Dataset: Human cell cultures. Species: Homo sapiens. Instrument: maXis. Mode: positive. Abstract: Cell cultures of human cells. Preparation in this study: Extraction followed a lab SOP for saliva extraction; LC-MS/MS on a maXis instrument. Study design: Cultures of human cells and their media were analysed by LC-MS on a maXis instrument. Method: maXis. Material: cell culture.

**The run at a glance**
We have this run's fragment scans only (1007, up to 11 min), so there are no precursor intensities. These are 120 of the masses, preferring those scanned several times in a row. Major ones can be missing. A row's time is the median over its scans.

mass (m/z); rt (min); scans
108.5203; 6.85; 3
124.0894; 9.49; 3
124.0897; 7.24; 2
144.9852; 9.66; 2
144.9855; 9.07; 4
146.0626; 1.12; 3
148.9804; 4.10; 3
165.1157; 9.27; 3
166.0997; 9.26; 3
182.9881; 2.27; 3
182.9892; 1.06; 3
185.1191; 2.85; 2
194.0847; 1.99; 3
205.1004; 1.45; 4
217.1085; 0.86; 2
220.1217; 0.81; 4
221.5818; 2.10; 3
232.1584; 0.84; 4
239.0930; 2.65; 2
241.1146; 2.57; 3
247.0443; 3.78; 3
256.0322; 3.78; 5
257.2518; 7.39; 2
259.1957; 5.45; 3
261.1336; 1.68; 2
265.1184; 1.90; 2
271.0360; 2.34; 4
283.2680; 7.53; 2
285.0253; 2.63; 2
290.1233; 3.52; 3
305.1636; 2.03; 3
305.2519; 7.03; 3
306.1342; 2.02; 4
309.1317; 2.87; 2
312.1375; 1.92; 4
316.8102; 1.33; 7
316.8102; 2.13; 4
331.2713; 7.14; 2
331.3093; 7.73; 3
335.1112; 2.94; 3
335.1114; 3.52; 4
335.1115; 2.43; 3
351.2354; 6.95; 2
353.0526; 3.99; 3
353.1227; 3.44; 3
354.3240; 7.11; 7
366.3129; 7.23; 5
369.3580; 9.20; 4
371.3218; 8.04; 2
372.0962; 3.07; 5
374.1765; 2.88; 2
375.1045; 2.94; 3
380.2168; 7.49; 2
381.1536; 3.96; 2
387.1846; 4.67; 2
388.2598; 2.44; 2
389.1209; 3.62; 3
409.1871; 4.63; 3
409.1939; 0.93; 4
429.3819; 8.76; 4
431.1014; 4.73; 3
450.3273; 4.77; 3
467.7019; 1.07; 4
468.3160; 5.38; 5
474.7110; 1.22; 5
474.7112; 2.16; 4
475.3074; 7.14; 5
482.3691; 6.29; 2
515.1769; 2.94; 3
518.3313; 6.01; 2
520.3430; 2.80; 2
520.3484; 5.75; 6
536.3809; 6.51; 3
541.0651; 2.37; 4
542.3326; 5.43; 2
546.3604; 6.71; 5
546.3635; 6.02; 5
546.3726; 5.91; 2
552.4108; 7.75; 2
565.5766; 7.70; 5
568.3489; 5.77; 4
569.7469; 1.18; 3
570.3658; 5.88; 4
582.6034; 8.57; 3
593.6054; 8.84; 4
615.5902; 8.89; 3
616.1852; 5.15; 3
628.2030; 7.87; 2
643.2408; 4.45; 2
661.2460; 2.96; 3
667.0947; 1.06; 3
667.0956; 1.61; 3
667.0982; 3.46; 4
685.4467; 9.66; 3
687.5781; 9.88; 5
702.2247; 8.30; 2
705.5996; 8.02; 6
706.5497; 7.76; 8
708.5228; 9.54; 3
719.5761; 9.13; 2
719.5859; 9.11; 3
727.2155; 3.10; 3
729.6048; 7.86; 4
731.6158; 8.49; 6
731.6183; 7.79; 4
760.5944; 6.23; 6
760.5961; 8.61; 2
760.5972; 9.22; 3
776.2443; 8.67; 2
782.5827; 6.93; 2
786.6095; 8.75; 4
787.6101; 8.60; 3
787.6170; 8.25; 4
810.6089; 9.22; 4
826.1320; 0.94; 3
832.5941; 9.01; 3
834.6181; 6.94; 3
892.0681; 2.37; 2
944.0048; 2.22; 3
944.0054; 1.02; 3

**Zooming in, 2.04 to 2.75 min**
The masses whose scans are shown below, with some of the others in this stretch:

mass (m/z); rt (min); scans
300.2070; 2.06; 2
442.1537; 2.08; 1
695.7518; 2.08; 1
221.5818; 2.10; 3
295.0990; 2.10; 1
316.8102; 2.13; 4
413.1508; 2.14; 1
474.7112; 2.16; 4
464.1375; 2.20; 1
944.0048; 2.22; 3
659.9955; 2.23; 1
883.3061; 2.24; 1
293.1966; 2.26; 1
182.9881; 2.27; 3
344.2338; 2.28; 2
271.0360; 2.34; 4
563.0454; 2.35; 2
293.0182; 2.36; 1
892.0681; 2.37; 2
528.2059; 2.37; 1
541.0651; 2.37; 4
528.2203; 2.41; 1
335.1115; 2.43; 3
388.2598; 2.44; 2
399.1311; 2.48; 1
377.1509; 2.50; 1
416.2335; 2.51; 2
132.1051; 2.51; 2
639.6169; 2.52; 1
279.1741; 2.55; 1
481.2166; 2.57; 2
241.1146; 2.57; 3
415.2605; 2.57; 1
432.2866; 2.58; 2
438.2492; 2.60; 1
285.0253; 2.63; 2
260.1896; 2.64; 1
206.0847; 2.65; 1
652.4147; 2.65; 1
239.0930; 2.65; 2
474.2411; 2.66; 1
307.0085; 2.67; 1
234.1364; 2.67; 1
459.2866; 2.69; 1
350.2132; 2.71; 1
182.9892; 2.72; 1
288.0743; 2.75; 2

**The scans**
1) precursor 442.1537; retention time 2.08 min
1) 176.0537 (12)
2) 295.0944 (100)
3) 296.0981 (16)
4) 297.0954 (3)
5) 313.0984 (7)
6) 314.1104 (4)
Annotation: folic acid, Nc1nc(=O)c2nc(CNc3ccc(C(=O)NC(CCC(=O)O)C(=O)O)cc3)cnc2[nH]1; C19H19N7O6, [M+H]+. No standard was run.
Chance of each structure for C19H19N7O6 [M+H]+:
- folic acid, Nc1nc(=O)c2nc(CNc3ccc(C(=O)NC(CCC(=O)O)C(=O)O)cc3)cnc2[nH]1, p=95%
- something else, p=5%

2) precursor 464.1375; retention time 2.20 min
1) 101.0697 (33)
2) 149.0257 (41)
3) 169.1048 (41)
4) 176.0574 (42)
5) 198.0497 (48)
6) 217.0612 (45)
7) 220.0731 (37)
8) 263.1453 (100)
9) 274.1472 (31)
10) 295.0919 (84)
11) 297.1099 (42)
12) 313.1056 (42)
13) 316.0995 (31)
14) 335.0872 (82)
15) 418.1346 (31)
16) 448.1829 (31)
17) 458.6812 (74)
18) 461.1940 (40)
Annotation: Fragments with one fitting formula: 101.0697 C4H9N2O+. Ranked ion formulas (unconfirmed): C17H26N3O10S+, score 0.17.

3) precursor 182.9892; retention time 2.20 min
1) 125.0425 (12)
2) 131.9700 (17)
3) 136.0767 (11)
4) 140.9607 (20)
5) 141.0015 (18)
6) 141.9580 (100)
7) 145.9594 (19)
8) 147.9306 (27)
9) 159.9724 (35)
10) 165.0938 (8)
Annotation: Likely inorganic or metal-containing ion. A better scan would help confirm this.

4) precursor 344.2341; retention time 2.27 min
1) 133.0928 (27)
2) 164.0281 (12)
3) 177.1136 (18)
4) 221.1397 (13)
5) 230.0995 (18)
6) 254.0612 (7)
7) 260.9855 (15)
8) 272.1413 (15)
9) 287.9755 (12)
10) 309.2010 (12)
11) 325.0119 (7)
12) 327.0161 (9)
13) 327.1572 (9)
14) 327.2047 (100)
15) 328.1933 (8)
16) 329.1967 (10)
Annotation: Composition C14H34NO8+; not identified further. A better scan would help confirm this.

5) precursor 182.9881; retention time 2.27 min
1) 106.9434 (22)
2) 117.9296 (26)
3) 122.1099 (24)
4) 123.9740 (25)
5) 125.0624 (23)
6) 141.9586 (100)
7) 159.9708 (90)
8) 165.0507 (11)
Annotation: Likely iron adduct ion: FeC5H7N2O2+. A better scan would help confirm this.

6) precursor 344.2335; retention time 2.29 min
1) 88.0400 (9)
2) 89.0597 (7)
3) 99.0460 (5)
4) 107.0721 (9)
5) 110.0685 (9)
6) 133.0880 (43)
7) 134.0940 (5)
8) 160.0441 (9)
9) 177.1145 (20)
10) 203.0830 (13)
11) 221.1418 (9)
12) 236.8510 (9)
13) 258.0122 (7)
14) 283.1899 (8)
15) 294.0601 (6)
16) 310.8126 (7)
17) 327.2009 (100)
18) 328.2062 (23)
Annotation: heptaethylene glycol, OCCOCCOCCOCCOCCOCCOCCO; C14H30O8, [M+NH4]+. No standard was run.
Chance of each structure for C14H30O8 [M+NH4]+:
- heptaethylene glycol, OCCOCCOCCOCCOCCOCCOCCO, p=92%
- something else, p=8%
Fragment ions:
- 89.0597 C4H9O2+ (piece *CCOCCO)
- 99.0460 C5H7O2+
- 107.0721 C4H11O3+ (piece *OCCOCCO)
- 133.0880 C6H13O3+ (piece *CCOCCOCCO)
- 177.1145 C8H17O4+ (piece *CCOCCOCCOCCO)
- 327.2009 C14H31O8+

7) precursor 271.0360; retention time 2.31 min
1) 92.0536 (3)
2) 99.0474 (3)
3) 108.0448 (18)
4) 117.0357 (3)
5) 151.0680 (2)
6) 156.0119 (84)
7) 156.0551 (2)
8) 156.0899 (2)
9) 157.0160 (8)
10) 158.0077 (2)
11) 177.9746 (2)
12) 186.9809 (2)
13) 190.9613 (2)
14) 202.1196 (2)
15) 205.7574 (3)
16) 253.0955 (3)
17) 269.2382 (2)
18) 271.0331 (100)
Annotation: sulfamethizole, Cc1nnc(NS(=O)(=O)c2ccc(N)cc2)s1; C9H10N4O2S2, [M+H]+. No standard was run.
Chance of each structure for C9H10N4O2S2 [M+H]+:
- sulfamethizole, Cc1nnc(NS(=O)(=O)c2ccc(N)cc2)s1, p=91%
- something else, p=9%
Fragment ions:
- 108.0448 C6H6NO+
- 156.0119 C6H6NO2S+ (piece *S(=O)(=O)c1ccc(N)cc1)
- 271.0331 C9H11N4O2S2+ precursor

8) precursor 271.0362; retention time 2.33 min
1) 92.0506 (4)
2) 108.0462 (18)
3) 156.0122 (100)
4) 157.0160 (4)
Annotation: sulfamethizole, Cc1nnc(NS(=O)(=O)c2ccc(N)cc2)s1; C9H10N4O2S2, [M+H]+. No standard was run. Likely class: Benzene and substituted derivatives.
Chance of each structure for C9H10N4O2S2 [M+H]+:
- sulfamethizole, Cc1nnc(NS(=O)(=O)c2ccc(N)cc2)s1, p=94%
- something else, p=6%
Fragment ions:
- 92.0506 C6H6N+ (piece *c1ccc(N)cc1)
- 108.0462 C6H6NO+
- 156.0122 C6H6NO2S+ (piece *S(=O)(=O)c1ccc(N)cc1)

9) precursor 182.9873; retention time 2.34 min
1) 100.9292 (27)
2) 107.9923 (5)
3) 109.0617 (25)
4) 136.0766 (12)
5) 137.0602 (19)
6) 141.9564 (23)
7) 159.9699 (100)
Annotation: Likely inorganic or metal-containing ion. A better scan would help confirm this.

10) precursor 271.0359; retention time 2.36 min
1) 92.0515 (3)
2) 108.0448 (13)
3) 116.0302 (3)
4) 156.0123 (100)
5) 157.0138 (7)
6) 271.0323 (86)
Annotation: sulfamethizole, Cc1nnc(NS(=O)(=O)c2ccc(N)cc2)s1; C9H10N4O2S2, [M+H]+. No standard was run.
Chance of each structure for C9H10N4O2S2 [M+H]+:
- sulfamethizole, Cc1nnc(NS(=O)(=O)c2ccc(N)cc2)s1, p=94%
- something else, p=6%
Fragment ions:
- 108.0448 C6H6NO+
- 156.0123 C6H6NO2S+ (piece *S(=O)(=O)c1ccc(N)cc1)
- 271.0323 C9H11N4O2S2+ precursor

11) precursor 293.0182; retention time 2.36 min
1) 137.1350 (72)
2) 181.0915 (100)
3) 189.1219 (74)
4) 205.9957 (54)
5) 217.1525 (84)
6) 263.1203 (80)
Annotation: Elutes with scan 7, and together they fit one molecule, C9H10N4O2S2, as [M+H]+ there and [M+Na]+ here. The ion is then C9H10N4NaO2S2+.

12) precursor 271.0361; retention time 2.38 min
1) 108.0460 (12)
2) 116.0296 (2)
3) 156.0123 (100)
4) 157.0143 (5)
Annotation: sulfamethizole, Cc1nnc(NS(=O)(=O)c2ccc(N)cc2)s1; C9H10N4O2S2, [M+H]+. No standard was run. Likely class: Benzene and substituted derivatives.
Chance of each structure for C9H10N4O2S2 [M+H]+:
- sulfamethizole, Cc1nnc(NS(=O)(=O)c2ccc(N)cc2)s1, p=94%
- something else, p=6%
Fragment ions:
- 108.0460 C6H6NO+
- 156.0123 C6H6NO2S+ (piece *S(=O)(=O)c1ccc(N)cc1)

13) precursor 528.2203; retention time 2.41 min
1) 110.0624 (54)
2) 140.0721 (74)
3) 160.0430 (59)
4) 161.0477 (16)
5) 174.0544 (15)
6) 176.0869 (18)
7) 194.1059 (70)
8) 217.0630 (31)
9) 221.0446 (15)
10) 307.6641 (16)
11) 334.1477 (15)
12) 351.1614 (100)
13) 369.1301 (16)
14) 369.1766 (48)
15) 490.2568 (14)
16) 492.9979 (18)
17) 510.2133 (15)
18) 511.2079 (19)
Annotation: C25H28F2N7O4+ fits the precursor's mass; [M+H]+ of C25H27F2N7O4. Structure not assigned.
Fragment ions:
- 110.0624 C3H9FNO2+
- 176.0869 C11H11FN+
- 510.2133 C25H26F2N7O3+

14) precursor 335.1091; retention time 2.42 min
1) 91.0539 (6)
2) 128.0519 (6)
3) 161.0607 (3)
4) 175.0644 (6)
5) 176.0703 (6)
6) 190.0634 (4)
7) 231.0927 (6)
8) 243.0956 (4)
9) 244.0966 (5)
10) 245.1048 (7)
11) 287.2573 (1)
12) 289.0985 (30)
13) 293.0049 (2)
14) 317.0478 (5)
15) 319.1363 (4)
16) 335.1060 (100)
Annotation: Ranked ion formulas (unconfirmed): C16H19N2O4S+, score 0.61. Top candidate: [M+H]+ of C16H18N2O4S. If C16H19N2O4S+: fragment formulas: 289.0985 C15H17N2O2S+, 244.0966 C14H14NO3+, 243.0956 C14H15N2S+, 231.0927 C16H11N2+, 176.0703 C10H10NO2+, 161.0607 C10H9O2+, 128.0519 C6H10NS+, 91.0539 C7H7+. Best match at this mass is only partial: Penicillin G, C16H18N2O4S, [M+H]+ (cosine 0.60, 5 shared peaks).

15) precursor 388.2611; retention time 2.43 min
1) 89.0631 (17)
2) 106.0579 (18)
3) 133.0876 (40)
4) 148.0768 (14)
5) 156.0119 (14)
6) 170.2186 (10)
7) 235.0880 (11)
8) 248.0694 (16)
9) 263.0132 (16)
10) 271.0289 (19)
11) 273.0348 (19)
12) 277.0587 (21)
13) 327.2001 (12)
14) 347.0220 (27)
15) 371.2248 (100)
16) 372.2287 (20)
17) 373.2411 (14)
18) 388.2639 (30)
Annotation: Best ion formula, uncertain: C16H38NO9+. A better scan would help confirm this.

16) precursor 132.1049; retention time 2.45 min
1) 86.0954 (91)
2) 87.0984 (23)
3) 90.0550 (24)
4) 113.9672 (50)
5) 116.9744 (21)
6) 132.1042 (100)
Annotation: No confident match or formula.

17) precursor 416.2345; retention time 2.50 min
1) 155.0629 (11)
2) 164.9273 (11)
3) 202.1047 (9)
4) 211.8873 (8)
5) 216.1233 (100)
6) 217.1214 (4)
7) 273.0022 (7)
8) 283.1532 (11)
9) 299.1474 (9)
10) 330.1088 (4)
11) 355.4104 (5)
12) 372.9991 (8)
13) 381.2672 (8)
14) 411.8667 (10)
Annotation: Ion C20H34NO8+, likely [M+H]+ of C20H33NO8; structure open. A better scan would help confirm this.
Chance of each structure for C20H33NO8 [M+H]+:
- COC(=O)CCC(=O)OCCN1C(C)(C)CC(OC(=O)CCC(=O)O)CC1(C)C (in silico), p=14%
- something else, p=86%
Fragment ions:
- 216.1233 C10H18NO4+
- 283.1532 C15H23O5+
- 299.1474 C15H23O6+

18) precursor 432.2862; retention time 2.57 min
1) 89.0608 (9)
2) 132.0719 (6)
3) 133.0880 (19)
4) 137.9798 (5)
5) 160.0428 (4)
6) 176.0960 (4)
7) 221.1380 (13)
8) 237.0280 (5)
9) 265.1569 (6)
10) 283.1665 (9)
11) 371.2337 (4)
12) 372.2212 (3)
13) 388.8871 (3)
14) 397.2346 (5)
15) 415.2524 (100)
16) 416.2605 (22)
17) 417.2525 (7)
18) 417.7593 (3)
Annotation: Likely Nonaethylene glycol, OCCOCCOCCOCCOCCOCCOCCOCCOCCO (C18H38O10, [M+NH4]+). Likely class: Organooxygen compounds.
Chance of each structure for C18H38O10 [M+NH4]+:
- Nonaethylene glycol, OCCOCCOCCOCCOCCOCCOCCOCCOCCO, p=82%
- something else, p=18%
Fragment ions:
- 89.0608 C4H9O2+ (piece *CCOCCO)
- 133.0880 C6H13O3+ (piece *CCOCCOCCO)
- 221.1380 C10H21O5+ (piece *CCOCCOCCOCCOCCO)
- 415.2524 C18H39O10+

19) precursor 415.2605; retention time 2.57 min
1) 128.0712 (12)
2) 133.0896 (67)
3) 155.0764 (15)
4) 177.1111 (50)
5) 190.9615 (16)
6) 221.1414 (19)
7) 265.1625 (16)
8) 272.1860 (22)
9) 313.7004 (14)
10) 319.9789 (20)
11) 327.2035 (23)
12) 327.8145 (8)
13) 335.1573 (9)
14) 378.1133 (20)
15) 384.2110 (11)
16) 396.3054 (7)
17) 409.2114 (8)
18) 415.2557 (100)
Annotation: Elutes with scan 18, and the two masses fit one molecule, C18H38O10, as [M+NH4]+ there and [M+H]+ here. The ion is then C18H39O10+.

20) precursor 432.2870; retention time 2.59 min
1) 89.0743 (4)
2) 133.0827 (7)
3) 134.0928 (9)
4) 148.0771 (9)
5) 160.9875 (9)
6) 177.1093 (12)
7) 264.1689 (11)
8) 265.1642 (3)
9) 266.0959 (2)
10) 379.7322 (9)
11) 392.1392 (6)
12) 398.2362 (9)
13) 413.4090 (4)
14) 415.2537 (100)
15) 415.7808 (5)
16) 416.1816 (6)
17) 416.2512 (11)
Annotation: Likely Nonaethylene glycol, OCCOCCOCCOCCOCCOCCOCCOCCOCCO (C18H38O10, [M+NH4]+). A better scan would help confirm this.
Chance of each structure for C18H38O10 [M+NH4]+:
- Nonaethylene glycol, OCCOCCOCCOCCOCCOCCOCCOCCOCCO, p=80%
- something else, p=20%
Fragment ions:
- 398.2362 C17H36NO9+
- 415.2537 C18H39O10+
- 416.2512 C17H38NO10+

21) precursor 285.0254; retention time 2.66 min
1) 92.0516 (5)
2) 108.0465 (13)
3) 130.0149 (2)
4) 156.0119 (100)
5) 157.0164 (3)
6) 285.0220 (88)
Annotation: Sulfachloropyridazine, Nc1ccc(S(=O)(=O)Nc2ccc(Cl)nn2)cc1; C10H9ClN4O2S, [M+H]+. No standard was run.
Chance of each structure for C10H9ClN4O2S [M+H]+:
- Sulfachloropyridazine, Nc1ccc(S(=O)(=O)Nc2ccc(Cl)nn2)cc1, p=91%
- Sulfaclozine, Nc1ccc(S(=O)(=O)Nc2cncc(Cl)n2)cc1, p=4%
- something else, p=5%
Fragment ions:
- 156.0119 C6H6NO2S+ (piece *S(=O)(=O)c1ccc(N)cc1)
- 285.0220 C10H10ClN4O2S+ precursor

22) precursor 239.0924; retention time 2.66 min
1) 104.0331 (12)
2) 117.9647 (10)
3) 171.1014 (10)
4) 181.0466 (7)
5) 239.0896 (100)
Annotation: Best ion formula, uncertain: C10H16NaO5+. Another ion of the same compound would help confirm this.

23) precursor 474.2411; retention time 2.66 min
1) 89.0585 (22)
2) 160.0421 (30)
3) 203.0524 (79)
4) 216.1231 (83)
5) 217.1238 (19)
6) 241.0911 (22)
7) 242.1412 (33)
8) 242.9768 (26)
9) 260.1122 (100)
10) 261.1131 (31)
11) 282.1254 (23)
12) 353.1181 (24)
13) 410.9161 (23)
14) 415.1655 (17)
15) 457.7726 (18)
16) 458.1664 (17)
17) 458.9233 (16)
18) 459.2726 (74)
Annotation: Precursor loses C3H9N to 415.1655. Fragments with one fitting formula: 89.0585 C4H9O2+. Often a marker: 89.0585 (polyethylene glycol unit); isomers are possible.

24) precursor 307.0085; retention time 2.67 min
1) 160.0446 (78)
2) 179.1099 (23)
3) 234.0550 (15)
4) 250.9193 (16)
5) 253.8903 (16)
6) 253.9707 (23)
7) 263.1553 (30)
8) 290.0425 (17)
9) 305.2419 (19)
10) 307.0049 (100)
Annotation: Comes out with scan 21, and together they fit one molecule, C10H9ClN4O2S, as [M+H]+ there and [M+Na]+ here. That would make the ion C10H9ClN4NaO2S+.

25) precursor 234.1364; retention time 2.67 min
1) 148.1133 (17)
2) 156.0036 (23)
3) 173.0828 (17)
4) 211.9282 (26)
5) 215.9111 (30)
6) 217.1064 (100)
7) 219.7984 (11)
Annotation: Likely Lactone G (AA-DEG), O=C1CCCCC(=O)OCCOCCO1 (C10H16O5, [M+NH4]+). A better scan would help confirm this.
Chance of each structure for C10H16O5 [M+NH4]+:
- Lactone G (AA-DEG), O=C1CCCCC(=O)OCCOCCO1, p=85%
- something else, p=15%
Fragment ions:
- 173.0828 C8H13O4+
- 217.1064 C10H17O5+

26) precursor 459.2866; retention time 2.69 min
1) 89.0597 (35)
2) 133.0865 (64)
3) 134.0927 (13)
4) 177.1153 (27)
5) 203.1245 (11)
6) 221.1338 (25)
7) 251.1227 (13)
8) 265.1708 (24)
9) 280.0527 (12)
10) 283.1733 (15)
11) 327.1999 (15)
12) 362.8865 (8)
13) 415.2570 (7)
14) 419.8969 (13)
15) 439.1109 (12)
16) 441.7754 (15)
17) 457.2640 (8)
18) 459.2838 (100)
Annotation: Tentatively decaethylene glycol, OCCOCCOCCOCCOCCOCCOCCOCCOCCOCCO (C20H42O11, [M+H]+). A better scan would help confirm this.
Chance of each structure for C20H42O11 [M+H]+:
- decaethylene glycol, OCCOCCOCCOCCOCCOCCOCCOCCOCCOCCO, p=65%
- something else, p=35%
Fragment ions:
- 89.0597 C4H9O2+
- 133.0865 C6H13O3+
- 221.1338 C17H17+
- 283.1733 C12H27O7+
- 327.1999 C14H31O8+
- 415.2570 C18H39O10+
- 459.2838 C20H43O11+ precursor

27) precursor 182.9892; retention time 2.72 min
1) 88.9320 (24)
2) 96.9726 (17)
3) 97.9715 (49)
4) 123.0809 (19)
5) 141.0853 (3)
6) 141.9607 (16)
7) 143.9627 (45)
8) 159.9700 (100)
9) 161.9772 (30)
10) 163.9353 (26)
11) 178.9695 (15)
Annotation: Best ion formula, uncertain: C9H4NaOS+. Much of the strong signal is not assigned to this ion.

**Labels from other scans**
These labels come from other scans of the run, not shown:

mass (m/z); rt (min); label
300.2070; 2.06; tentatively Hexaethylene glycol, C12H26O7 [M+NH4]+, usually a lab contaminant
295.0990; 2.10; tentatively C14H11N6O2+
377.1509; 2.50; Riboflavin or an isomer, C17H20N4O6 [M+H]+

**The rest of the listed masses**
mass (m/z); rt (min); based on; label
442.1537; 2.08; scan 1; folic acid, C19H19N7O6 [M+H]+
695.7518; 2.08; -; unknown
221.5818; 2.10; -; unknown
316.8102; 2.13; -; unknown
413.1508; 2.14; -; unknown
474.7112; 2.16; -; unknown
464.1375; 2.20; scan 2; unknown
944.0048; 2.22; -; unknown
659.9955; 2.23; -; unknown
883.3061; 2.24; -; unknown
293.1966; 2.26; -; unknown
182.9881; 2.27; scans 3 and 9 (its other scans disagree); probably an inorganic or metal-containing ion
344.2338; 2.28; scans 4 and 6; heptaethylene glycol, C14H30O8 [M+NH4]+, usually a lab contaminant
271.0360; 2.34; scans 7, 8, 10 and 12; sulfamethizole, C9H10N4O2S2 [M+H]+, often an added standard
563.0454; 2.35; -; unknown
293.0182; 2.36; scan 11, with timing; probably [M+Na]+ of the molecule that gives 271.0360 (sulfamethizole), often an added standard
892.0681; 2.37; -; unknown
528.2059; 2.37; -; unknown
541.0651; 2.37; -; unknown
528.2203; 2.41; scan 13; probably C25H27F2N7O4 [M+H]+
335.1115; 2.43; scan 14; unknown
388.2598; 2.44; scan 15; tentatively C16H38NO9+
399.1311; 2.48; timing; probably [M+Na]+ of the molecule that gives 377.1509 (Riboflavin or an isomer)
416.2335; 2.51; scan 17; probably C20H33NO8 [M+H]+
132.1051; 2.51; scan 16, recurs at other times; unknown (perhaps background, or a peak's tail)
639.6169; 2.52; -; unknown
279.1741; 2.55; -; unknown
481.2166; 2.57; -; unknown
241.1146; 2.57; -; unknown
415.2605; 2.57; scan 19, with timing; probably [M+H]+ of the molecule that gives 432.2866 (likely Nonaethylene glycol), usually a lab contaminant
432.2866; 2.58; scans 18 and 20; likely Nonaethylene glycol, C18H38O10 [M+NH4]+, usually a lab contaminant
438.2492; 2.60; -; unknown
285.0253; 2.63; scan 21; Sulfachloropyridazine, C10H9ClN4O2S [M+H]+, often an added standard
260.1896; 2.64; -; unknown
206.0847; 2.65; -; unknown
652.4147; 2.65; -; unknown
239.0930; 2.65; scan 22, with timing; probably [M+Na]+ of the molecule that gives 234.1364 (likely Lactone G (AA-DEG)), usually a lab contaminant
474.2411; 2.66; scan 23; unknown
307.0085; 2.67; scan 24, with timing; probably [M+Na]+ of the molecule that gives 285.0253 (Sulfachloropyridazine), often an added standard
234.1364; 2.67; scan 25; likely Lactone G (AA-DEG), C10H16O5 [M+NH4]+, usually a lab contaminant
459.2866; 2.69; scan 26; tentatively decaethylene glycol, C20H42O11 [M+H]+, usually a lab contaminant
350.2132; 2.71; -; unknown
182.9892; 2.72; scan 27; tentatively C9H4NaOS+ (the spectrum may be mixed)
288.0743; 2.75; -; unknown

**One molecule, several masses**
- At 2.34 min, 2 masses probably come from one molecule, sulfamethizole (C9H10N4O2S2), often an added standard: 271.0360 [M+H]+ and 293.0182 [M+Na]+.
- At 2.50 min, 2 masses probably come from one molecule, Riboflavin or an isomer (C17H20N4O6): 377.1509 [M+H]+ and 399.1311 [M+Na]+.
- At 2.58 min, 2 masses probably come from one molecule, likely Nonaethylene glycol (C18H38O10), usually a lab contaminant: 432.2866 [M+NH4]+ and 415.2605 [M+H]+.
- At 2.63 min, 2 masses probably come from one molecule, Sulfachloropyridazine (C10H9ClN4O2S), often an added standard: 285.0253 [M+H]+ and 307.0085 [M+Na]+.
- At 2.67 min, 2 masses probably come from one molecule, likely Lactone G (AA-DEG) (C10H16O5), usually a lab contaminant: 234.1364 [M+NH4]+ and 239.0930 [M+Na]+.